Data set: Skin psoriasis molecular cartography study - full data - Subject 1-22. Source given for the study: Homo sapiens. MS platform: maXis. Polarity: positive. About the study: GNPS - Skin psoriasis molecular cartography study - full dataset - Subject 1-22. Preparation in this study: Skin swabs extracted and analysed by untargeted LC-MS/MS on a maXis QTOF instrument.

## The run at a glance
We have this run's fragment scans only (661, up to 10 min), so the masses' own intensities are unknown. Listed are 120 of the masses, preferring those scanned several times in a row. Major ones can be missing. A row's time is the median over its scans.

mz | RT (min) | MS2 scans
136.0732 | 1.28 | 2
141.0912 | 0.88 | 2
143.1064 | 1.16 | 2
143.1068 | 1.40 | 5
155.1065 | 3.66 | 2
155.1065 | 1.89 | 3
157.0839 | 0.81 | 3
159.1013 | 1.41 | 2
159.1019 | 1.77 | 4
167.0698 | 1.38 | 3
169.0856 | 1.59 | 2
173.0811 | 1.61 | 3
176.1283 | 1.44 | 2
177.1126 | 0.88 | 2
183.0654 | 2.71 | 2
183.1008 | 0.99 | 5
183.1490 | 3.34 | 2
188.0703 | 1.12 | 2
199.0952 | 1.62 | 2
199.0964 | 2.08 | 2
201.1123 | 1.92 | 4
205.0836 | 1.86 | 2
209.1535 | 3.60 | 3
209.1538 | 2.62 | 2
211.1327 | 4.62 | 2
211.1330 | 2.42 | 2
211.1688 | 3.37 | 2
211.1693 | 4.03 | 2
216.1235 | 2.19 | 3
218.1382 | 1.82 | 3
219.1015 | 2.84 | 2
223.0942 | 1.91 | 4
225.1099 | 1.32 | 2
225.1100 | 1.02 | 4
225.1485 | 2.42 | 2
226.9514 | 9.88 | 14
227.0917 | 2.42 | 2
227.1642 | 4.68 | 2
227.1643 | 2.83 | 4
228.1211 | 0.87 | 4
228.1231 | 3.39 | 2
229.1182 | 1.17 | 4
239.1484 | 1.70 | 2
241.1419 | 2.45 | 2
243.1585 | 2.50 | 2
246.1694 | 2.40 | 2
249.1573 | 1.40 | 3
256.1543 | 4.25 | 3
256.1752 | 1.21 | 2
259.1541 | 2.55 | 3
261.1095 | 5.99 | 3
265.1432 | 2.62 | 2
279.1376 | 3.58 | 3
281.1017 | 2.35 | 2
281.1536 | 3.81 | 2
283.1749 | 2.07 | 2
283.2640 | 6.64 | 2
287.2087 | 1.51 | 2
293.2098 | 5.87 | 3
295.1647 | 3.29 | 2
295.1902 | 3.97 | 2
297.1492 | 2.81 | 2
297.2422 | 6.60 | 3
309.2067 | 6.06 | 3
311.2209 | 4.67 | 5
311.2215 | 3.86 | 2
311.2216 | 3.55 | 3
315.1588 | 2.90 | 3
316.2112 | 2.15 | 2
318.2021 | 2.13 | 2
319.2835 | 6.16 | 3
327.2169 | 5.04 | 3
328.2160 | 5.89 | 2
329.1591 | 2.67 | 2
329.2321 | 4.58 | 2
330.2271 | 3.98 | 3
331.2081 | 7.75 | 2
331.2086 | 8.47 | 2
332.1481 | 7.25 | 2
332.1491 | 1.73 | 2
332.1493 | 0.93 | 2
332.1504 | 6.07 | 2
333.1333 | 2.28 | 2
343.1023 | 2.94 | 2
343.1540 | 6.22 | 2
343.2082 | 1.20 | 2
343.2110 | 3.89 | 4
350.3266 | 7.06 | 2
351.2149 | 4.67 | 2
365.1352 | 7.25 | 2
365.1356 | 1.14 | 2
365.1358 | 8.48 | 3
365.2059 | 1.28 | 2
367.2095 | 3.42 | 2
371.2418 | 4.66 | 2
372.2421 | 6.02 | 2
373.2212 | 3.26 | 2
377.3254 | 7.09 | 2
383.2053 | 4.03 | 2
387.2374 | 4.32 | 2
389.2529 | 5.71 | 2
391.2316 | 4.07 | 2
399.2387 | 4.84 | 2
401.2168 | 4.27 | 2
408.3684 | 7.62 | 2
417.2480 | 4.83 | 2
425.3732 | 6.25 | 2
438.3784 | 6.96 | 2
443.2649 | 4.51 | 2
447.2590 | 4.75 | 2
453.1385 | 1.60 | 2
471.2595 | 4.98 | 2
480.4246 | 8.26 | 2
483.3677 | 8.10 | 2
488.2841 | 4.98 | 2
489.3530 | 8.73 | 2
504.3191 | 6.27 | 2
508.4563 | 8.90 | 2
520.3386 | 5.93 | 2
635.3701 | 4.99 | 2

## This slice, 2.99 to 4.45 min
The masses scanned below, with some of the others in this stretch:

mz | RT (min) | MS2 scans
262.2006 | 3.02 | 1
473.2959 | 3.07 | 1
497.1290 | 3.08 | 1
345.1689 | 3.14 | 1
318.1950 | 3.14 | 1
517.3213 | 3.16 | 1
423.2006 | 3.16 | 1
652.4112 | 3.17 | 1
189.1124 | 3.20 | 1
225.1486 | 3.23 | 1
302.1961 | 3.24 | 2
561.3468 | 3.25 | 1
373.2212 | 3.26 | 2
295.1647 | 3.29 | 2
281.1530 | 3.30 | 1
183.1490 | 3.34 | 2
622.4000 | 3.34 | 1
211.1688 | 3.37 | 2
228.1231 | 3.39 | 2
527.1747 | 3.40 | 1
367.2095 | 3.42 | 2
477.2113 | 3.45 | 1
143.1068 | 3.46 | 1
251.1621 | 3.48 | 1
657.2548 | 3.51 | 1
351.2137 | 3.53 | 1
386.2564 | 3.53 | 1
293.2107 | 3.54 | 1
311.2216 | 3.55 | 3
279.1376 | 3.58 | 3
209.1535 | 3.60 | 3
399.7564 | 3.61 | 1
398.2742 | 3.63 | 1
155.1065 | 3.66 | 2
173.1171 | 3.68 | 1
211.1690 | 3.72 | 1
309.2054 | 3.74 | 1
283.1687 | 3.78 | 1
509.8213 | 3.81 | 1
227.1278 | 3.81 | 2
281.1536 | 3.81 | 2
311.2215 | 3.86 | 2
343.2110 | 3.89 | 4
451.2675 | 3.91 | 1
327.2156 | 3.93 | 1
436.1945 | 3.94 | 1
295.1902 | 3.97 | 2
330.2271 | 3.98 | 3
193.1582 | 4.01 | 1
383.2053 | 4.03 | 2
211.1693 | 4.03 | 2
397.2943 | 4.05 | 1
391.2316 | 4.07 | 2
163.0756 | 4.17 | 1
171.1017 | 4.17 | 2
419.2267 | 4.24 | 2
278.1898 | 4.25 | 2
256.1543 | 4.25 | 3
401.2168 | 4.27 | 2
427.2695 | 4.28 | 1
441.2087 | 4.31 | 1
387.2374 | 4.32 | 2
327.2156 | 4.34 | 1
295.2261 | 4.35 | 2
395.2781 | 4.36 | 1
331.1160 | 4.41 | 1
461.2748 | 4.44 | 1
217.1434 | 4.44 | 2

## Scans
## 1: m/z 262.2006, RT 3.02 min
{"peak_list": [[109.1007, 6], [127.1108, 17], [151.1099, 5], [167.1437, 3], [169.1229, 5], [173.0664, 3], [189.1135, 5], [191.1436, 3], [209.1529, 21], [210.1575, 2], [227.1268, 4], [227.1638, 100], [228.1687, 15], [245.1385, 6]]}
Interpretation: Ion C13H28NO4+, likely [M+NH4]+ of C13H24O4; structure open. Estimated probability 0.98.
Peaks: 109.1007 C8H13+; 127.1108 C8H15O+ (C5H13NO3 lost); 169.1229 C10H17O2+; 209.1529 C13H21O2+ (2 H2O + NH3 lost); 227.1638 C13H23O3+ (H2O + NH3 lost)

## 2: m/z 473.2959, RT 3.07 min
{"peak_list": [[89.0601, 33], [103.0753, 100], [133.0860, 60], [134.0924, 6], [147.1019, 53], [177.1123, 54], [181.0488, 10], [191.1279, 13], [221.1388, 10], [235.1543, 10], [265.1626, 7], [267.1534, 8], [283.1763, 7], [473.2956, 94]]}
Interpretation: Ion C21H45O11+, likely [M+H]+ of C21H44O11; structure open. Estimated probability 0.94. Likely class: Organooxygen compounds.
Peaks: 89.0601 C4H9O2+; 103.0753 C5H11O2+; 133.0860 C6H13O3+; 147.1019 C7H15O3+; 177.1123 C8H17O4+; 181.0488 C9H9O4+; 191.1279 C9H19O4+; 221.1388 C10H21O5+; 235.1543 C11H23O5+; 265.1626 C12H25O6+; 283.1763 C12H27O7+ (C9H18O4 lost); 473.2956 C21H45O11+ precursor
Candidates for C21H44O11 [M+H]+, with the chance of each: 0.48 COCCOCCOCCOCCOCCOCCOCCOCCOCCOCCO; 0.03 CC(CO)OCCOCCOCCOCCOCCOCCOCCOCCOCCO (in silico); 0.49 not listed

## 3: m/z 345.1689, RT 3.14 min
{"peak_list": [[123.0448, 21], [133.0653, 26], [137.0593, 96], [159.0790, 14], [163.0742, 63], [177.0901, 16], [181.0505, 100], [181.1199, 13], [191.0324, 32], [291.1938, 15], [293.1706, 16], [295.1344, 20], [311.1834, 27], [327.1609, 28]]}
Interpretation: Composition C20H25O5+; not identified further. Estimated probability 1.00.
Peaks: 123.0448 C7H7O2+; 133.0653 C9H9O+; 137.0593 C8H9O2+; 159.0790 C11H11O+ (C9H14O4 lost); 163.0742 C10H11O2+ (C10H14O3 lost); 177.0901 C11H13O2+ (C9H12O3 lost); 181.0505 C9H9O4+ (C11H16O lost); 191.0324 C10H7O4+ (C10H18O lost); 295.1344 C19H19O3+; 327.1609 C20H23O4+ (H2O lost)
Candidates, with the chance of each: 0.10 3,4-Divanillyltetrahydrofuran, COc1cc(CC2COCC2Cc2ccc(O)c(OC)c2)ccc1O as [M+H]+; 0.08 Secoisolariciresinol, COc1cc(CC(CO)C(CO)Cc2ccc(O)c(OC)c2)ccc1O as [M+H-H2O]+; 0.82 not listed

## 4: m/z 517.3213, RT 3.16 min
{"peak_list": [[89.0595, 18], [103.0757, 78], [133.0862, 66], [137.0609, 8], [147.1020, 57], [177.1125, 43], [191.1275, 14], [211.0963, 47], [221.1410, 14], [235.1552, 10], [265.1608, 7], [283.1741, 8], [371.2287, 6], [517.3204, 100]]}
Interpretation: Ion C23H49O12+, likely [M+H]+ of C23H48O12; structure open. Estimated probability 0.95. Likely class: Organooxygen compounds.
Peaks: 89.0595 C4H9O2+; 103.0757 C5H11O2+; 133.0862 C6H13O3+; 147.1020 C7H15O3+; 177.1125 C8H17O4+; 191.1275 C9H19O4+; 211.0963 C11H15O4+; 235.1552 C11H23O5+; 283.1741 C12H27O7+; 371.2287 C16H35O9+ (C7H14O3 lost); 517.3204 C23H49O12+ precursor
Candidates for C23H48O12 [M+H]+, with the chance of each: 0.52 COCCOCCOCCOCCOCCOCCOCCOCCOCCOCCOCCO; 0.04 CC(O)COCCOCCOCCOCCOCCOCCOCCOCCOCCOCCO; 0.44 not listed

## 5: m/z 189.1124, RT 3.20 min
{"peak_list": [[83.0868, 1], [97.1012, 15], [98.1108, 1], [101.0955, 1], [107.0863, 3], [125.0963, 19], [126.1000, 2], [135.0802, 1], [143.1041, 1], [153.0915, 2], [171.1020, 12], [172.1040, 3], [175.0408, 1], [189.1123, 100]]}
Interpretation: [M+H]+, C9H16O4, O=C(O)CCCCCCCC(=O)O, Azelaic acid [level 2] Shorthand FA 9:1;O2.
Peaks: 97.1012 C7H13+ (C2H4O4 lost); 107.0863 C8H11+; 125.0963 C8H13O+ (CH2O2 + H2O lost); 135.0802 C9H11O+ (3 H2O lost); 153.0915 C9H13O2+ (2 H2O lost); 171.1020 C9H15O3+ (H2O lost); 189.1123 C9H17O4+ precursor

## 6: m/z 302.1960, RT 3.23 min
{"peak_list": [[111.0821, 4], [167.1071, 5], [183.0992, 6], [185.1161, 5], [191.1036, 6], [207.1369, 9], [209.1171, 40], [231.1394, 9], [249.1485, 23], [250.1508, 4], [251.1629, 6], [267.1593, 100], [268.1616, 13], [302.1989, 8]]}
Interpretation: Ion C15H28NO5+, likely [M+NH4]+ of C15H24O5; structure open. Estimated probability 0.97.
Peaks: 167.1071 C10H15O2+ (C5H13NO3 lost); 185.1161 C10H17O3+ (C5H11NO2 lost); 207.1369 C13H19O2+; 209.1171 C12H17O3+; 231.1394 C15H19O2+; 249.1485 C15H21O3+ (2 H2O + NH3 lost); 267.1593 C15H23O4+ (H2O + NH3 lost); 302.1989 C15H28NO5+ precursor

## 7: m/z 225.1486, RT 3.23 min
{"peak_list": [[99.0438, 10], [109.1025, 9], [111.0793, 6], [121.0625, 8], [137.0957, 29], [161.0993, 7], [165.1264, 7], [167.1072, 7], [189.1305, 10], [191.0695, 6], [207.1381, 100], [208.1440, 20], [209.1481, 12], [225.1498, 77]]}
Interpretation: Ion C13H21O3+, likely [M+H]+ of C13H20O3; structure open. Estimated probability 0.92.
Peaks: 99.0438 C5H7O2+ (C8H14O lost); 111.0793 C7H11O+ (C6H10O2 lost); 137.0957 C9H13O+ (C4H8O2 lost); 165.1264 C11H17O+ (C2H4O2 lost); 167.1072 C10H15O2+ (C3H6O lost); 207.1381 C13H19O2+ (H2O lost); 225.1498 C13H21O3+ precursor

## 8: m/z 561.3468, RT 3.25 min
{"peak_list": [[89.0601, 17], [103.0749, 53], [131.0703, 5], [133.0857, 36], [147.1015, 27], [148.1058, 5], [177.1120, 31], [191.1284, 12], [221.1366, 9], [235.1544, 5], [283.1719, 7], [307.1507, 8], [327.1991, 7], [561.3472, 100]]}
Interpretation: Ion C25H53O13+, likely [M+H]+ of C25H52O13; structure open. Estimated probability 0.93. Likely class: Organooxygen compounds.
Peaks: 89.0601 C4H9O2+; 103.0749 C5H11O2+; 131.0703 C6H11O3+; 133.0857 C6H13O3+; 147.1015 C7H15O3+; 177.1120 C8H17O4+; 191.1284 C9H19O4+; 221.1366 C10H21O5+; 235.1544 C11H23O5+; 327.1991 C14H31O8+; 561.3472 C25H53O13+ precursor

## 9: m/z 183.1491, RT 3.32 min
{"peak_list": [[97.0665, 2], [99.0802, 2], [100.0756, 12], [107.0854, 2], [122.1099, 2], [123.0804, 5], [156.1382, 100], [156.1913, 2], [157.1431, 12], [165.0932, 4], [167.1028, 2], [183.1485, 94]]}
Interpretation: Ion C10H19N2O+, likely [M+H]+ of C10H18N2O; structure open. Estimated probability 0.95.
Peaks: 100.0756 C5H10NO+ (C5H9N lost); 123.0804 C8H11O+ (C2H8N2 lost); 156.1382 C9H18NO+ (HCN lost); 183.1485 C10H19N2O+ precursor

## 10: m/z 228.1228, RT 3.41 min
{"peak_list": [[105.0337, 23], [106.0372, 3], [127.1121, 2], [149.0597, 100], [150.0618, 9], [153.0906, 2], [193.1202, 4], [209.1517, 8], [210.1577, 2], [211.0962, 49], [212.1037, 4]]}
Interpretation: Composition C11H18NO4+; not identified further. Estimated probability 1.00.
Peaks: 105.0337 C7H5O+; 149.0597 C9H9O2+; 211.0962 C11H15O4+ (NH3 lost)

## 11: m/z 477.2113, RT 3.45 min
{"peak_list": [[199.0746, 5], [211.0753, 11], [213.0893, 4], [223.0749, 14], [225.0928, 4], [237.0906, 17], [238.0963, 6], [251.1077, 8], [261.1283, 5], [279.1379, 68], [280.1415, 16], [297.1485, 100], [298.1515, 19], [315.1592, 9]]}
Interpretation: Ion C25H33O9+, likely [M+H]+ of C25H32O9; structure open. Estimated probability 0.98.
Peaks: 199.0746 C13H11O2+; 211.0753 C14H11O2+; 223.0749 C15H11O2+; 237.0906 C16H13O2+; 251.1077 C17H15O2+; 261.1283 C19H17O+; 279.1379 C19H19O2+ (C6H14O7 lost); 297.1485 C19H21O3+ (C6H12O6 lost); 315.1592 C19H23O4+ (C6H10O5 lost)

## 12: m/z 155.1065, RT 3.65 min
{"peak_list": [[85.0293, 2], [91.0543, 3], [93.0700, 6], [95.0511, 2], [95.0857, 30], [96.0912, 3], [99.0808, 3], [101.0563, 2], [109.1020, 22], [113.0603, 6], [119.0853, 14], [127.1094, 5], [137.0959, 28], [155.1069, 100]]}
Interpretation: Composition C9H15O2+; not identified further. Estimated probability 1.00.
Peaks: 85.0293 C4H5O2+ (C5H10 lost); 91.0543 C7H7+; 93.0700 C7H9+ (C2H6O2 lost); 95.0857 C7H11+ (C2H4O2 lost); 99.0808 C6H11O+ (C3H4O lost); 109.1020 C8H13+ (CH2O2 lost); 113.0603 C6H9O2+ (C3H6 lost); 119.0853 C9H11+ (2 H2O lost); 137.0959 C9H13O+ (H2O lost); 155.1069 C9H15O2+ precursor

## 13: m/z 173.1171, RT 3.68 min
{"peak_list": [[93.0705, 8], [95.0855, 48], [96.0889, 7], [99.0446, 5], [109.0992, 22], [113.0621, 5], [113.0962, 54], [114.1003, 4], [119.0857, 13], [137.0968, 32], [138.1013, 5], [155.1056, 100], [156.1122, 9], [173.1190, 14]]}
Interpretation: Composition C9H17O3+; not identified further. Estimated probability 1.00.
Peaks: 93.0705 C7H9+; 95.0855 C7H11+ (C2H6O3 lost); 99.0446 C5H7O2+ (C4H10O lost); 113.0962 C7H13O+ (C2H4O2 lost); 119.0857 C9H11+ (3 H2O lost); 137.0968 C9H13O+ (2 H2O lost); 155.1056 C9H15O2+ (H2O lost); 173.1190 C9H17O3+ precursor

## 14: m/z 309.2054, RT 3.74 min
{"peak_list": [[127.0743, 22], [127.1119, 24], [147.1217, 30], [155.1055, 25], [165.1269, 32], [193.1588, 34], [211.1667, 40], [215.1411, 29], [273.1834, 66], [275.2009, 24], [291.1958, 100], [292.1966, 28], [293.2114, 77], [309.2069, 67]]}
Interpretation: Composition C18H29O4+; not identified further. Estimated probability 0.96.
Peaks: 127.0743 C7H11O2+ (C11H18O2 lost); 127.1119 C8H15O+ (C10H14O3 lost); 155.1055 C9H15O2+ (C9H14O2 lost); 165.1269 C11H17O+ (C7H12O3 lost); 193.1588 C13H21O+ (C5H8O3 lost); 273.1834 C18H25O2+ (2 H2O lost); 291.1958 C18H27O3+ (H2O lost); 309.2069 C18H29O4+ precursor

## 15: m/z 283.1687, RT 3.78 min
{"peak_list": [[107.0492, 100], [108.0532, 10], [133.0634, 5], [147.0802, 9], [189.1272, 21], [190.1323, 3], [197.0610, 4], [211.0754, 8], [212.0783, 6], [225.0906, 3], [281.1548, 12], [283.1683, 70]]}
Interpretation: Composition C19H23O2+; not identified further. Estimated probability 1.00.
Peaks: 107.0492 C7H7O+ (C12H16O lost); 133.0634 C9H9O+ (C10H14O lost); 147.0802 C10H11O+ (C9H12O lost); 189.1272 C13H17O+ (C6H6O lost); 211.0754 C14H11O2+ (C5H12 lost); 283.1683 C19H23O2+ precursor

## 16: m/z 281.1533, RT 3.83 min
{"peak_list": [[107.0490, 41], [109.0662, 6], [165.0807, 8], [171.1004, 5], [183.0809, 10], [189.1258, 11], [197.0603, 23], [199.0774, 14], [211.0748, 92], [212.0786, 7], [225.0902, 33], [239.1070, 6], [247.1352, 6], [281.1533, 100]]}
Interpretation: Composition C19H21O2+; not identified further. Estimated probability 1.00.
Peaks: 107.0490 C7H7O+ (C12H14O lost); 183.0809 C13H11O+ (C6H10O lost); 189.1258 C13H17O+ (C6H4O lost); 197.0603 C13H9O2+ (C6H12 lost); 211.0748 C14H11O2+ (C5H10 lost); 225.0902 C15H13O2+ (C4H8 lost); 239.1070 C16H15O2+ (C3H6 lost); 281.1533 C19H21O2+ precursor

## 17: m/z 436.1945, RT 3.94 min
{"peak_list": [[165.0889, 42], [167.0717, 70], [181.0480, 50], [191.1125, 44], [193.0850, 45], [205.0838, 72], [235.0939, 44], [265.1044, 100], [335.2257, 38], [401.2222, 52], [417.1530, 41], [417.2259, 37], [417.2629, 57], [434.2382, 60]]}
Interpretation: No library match. No confident formula.

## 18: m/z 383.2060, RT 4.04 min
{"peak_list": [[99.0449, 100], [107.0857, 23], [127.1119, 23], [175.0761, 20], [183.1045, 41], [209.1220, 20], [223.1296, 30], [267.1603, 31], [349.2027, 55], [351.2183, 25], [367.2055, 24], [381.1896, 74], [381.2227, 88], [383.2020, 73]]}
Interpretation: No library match. No confident formula. Fragments with one fitting formula: 107.0857 C8H11+, 99.0449 C5H7O2+.

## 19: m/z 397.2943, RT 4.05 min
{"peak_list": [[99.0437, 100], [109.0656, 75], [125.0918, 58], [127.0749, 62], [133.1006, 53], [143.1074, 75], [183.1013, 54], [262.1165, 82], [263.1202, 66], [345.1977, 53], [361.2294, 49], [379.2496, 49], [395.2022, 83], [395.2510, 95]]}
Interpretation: Tentative composition C23H41O5+. Some main peaks are unassigned, so the spectrum may be mixed.

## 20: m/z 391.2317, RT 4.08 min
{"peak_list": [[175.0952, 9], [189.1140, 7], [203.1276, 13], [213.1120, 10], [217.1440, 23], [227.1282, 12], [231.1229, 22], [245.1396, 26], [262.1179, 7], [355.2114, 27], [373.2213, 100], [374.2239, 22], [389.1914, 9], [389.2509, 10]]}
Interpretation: Tentative composition C19H35O8+.
Peaks: 175.0952 C8H15O4+; 203.1276 C10H19O4+ (C9H16O4 lost); 213.1120 C11H17O4+ (C8H18O4 lost); 217.1440 C11H21O4+ (C8H14O4 lost); 227.1282 C12H19O4+ (C7H16O4 lost); 231.1229 C11H19O5+ (C8H16O3 lost); 245.1396 C12H21O5+ (C7H14O3 lost); 355.2114 C19H31O6+ (2 H2O lost); 373.2213 C19H33O7+ (H2O lost)

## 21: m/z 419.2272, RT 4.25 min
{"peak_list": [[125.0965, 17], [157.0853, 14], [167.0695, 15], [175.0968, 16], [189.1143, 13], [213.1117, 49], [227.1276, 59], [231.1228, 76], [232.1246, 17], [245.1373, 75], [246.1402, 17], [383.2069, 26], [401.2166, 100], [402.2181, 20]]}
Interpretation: Tentative composition C20H35O9+.
Peaks: 125.0965 C8H13O+; 157.0853 C8H13O3+; 167.0695 C9H11O3+; 175.0968 C8H15O4+; 213.1117 C11H17O4+; 227.1276 C12H19O4+ (C8H16O5 lost); 231.1228 C11H19O5+ (C9H16O4 lost); 245.1373 C12H21O5+ (C8H14O4 lost); 383.2069 C20H31O7+ (2 H2O lost); 401.2166 C20H33O8+ (H2O lost)

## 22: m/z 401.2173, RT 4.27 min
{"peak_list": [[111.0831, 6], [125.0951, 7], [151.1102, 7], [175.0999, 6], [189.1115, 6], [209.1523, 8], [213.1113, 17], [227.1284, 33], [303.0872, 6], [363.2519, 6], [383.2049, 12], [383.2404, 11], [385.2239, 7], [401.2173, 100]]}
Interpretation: Tentative composition C20H33O8+. This scan alone may not settle the call.

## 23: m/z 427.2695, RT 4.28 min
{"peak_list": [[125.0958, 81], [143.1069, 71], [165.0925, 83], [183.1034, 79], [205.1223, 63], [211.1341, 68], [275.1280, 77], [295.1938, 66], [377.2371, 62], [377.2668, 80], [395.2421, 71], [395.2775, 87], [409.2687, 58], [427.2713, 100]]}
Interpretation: Tentative composition C23H39O7+. This scan alone may not settle the call.

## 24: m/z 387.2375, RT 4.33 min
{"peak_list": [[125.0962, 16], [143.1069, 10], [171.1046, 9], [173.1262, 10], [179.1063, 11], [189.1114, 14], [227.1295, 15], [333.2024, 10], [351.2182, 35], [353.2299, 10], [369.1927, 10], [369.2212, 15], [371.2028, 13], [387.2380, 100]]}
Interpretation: Ion C20H35O7+, likely [M+H]+ of C20H34O7; structure open.

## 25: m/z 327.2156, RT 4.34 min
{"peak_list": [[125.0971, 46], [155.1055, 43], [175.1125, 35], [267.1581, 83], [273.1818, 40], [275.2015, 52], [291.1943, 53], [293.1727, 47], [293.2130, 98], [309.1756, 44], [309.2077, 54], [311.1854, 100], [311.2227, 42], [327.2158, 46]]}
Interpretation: Tentative composition C18H31O5+. Estimated probability 0.84.
Peaks: 125.0971 C8H13O+; 155.1055 C9H15O2+ (C9H16O3 lost); 175.1125 C12H15O+; 267.1581 C15H23O4+ (C3H8O lost); 291.1943 C18H27O3+ (2 H2O lost); 293.1727 C17H25O4+; 309.2077 C18H29O4+ (H2O lost); 311.1854 C17H27O5+ (CH4 lost); 327.2158 C18H31O5+ precursor

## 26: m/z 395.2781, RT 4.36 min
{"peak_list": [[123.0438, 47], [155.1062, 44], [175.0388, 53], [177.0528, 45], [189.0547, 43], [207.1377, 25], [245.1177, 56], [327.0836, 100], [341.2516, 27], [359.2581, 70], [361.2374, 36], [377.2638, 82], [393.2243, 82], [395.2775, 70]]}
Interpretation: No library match. No confident formula. Precursor loses 2 H2O to 359.2581.

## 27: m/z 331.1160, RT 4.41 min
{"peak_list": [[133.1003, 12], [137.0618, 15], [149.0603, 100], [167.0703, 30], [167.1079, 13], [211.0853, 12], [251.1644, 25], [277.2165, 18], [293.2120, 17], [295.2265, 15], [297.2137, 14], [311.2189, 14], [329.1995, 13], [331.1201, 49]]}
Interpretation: Tentative composition C18H19O6+. The call may need more than this one scan.

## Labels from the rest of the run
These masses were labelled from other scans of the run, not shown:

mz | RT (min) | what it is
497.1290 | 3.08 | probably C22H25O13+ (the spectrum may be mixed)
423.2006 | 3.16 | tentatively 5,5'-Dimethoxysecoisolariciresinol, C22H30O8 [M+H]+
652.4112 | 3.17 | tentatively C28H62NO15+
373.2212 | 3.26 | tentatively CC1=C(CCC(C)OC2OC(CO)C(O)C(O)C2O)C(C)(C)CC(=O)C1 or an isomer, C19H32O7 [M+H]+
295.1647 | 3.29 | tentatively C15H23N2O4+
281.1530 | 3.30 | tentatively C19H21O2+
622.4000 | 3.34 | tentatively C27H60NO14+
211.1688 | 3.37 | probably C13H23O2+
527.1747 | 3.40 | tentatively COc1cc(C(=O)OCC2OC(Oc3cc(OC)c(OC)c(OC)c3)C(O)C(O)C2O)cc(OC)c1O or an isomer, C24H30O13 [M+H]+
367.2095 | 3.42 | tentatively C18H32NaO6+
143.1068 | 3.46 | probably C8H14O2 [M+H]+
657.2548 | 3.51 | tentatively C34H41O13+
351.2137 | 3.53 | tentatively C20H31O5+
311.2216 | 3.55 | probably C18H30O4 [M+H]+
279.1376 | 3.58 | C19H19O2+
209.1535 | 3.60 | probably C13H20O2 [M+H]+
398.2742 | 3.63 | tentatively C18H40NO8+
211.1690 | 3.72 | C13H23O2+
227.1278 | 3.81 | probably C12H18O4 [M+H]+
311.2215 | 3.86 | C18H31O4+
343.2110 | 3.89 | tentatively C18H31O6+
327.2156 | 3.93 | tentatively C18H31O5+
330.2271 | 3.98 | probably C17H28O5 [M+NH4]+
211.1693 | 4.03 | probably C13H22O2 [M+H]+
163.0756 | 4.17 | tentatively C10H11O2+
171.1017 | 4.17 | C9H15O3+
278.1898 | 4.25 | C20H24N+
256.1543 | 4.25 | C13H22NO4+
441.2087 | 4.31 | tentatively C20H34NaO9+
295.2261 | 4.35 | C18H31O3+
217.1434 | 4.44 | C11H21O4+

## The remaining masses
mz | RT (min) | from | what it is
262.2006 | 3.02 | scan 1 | probably C13H24O4 [M+NH4]+
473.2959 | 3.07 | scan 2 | probably C21H44O11 [M+H]+
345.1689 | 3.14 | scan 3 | C20H25O5+
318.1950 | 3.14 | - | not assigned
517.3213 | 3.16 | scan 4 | probably C23H48O12 [M+H]+
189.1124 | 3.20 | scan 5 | putatively Azelaic acid, C9H16O4 [M+H]+
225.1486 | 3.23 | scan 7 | probably C13H20O3 [M+H]+
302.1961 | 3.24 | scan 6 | probably C15H24O5 [M+NH4]+
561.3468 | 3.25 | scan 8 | probably C25H52O13 [M+H]+
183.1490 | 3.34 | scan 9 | probably C10H18N2O [M+H]+
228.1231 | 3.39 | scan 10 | C11H18NO4+
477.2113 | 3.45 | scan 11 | probably C25H32O9 [M+H]+
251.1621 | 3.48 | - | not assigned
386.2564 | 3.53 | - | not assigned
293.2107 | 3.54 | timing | probably [M+H-H2O]+ of the molecule that gives 311.2216 (C18H30O4)
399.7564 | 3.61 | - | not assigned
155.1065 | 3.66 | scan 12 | C9H15O2+
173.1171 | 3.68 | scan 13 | C9H17O3+
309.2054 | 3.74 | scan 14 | C18H29O4+
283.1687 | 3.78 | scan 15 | C19H23O2+
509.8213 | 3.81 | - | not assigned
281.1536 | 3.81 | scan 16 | C19H21O2+
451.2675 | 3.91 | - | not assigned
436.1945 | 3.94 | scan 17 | not assigned
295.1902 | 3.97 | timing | probably [M+H-H2O]+ of the molecule that gives 330.2271 (C17H28O5)
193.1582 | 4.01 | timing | probably [M+H-H2O]+ of the molecule that gives 211.1693 (C13H22O2)
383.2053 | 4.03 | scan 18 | not assigned
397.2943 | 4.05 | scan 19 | tentatively C23H41O5+ (the spectrum may be mixed)
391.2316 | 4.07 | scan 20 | tentatively C19H35O8+
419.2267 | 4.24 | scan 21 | tentatively C20H35O9+
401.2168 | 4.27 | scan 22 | tentatively C20H33O8+
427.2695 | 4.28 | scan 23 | tentatively C23H39O7+
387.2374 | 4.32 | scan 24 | probably C20H34O7 [M+H]+
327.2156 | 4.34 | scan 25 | tentatively C18H31O5+
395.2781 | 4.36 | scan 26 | not assigned
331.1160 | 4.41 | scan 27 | tentatively C18H19O6+
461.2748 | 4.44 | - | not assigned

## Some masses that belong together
- At 3.55 min, 2 masses probably come from one molecule, C18H30O4: 311.2216 [M+H]+ and 293.2107 [M+H-H2O]+.
- At 3.98 min, 2 masses probably come from one molecule, C17H28O5: 330.2271 [M+NH4]+ and 295.1902 [M+H-H2O]+.
- At 4.03 min, 2 masses probably come from one molecule, C13H22O2: 211.1693 [M+H]+ and 193.1582 [M+H-H2O]+.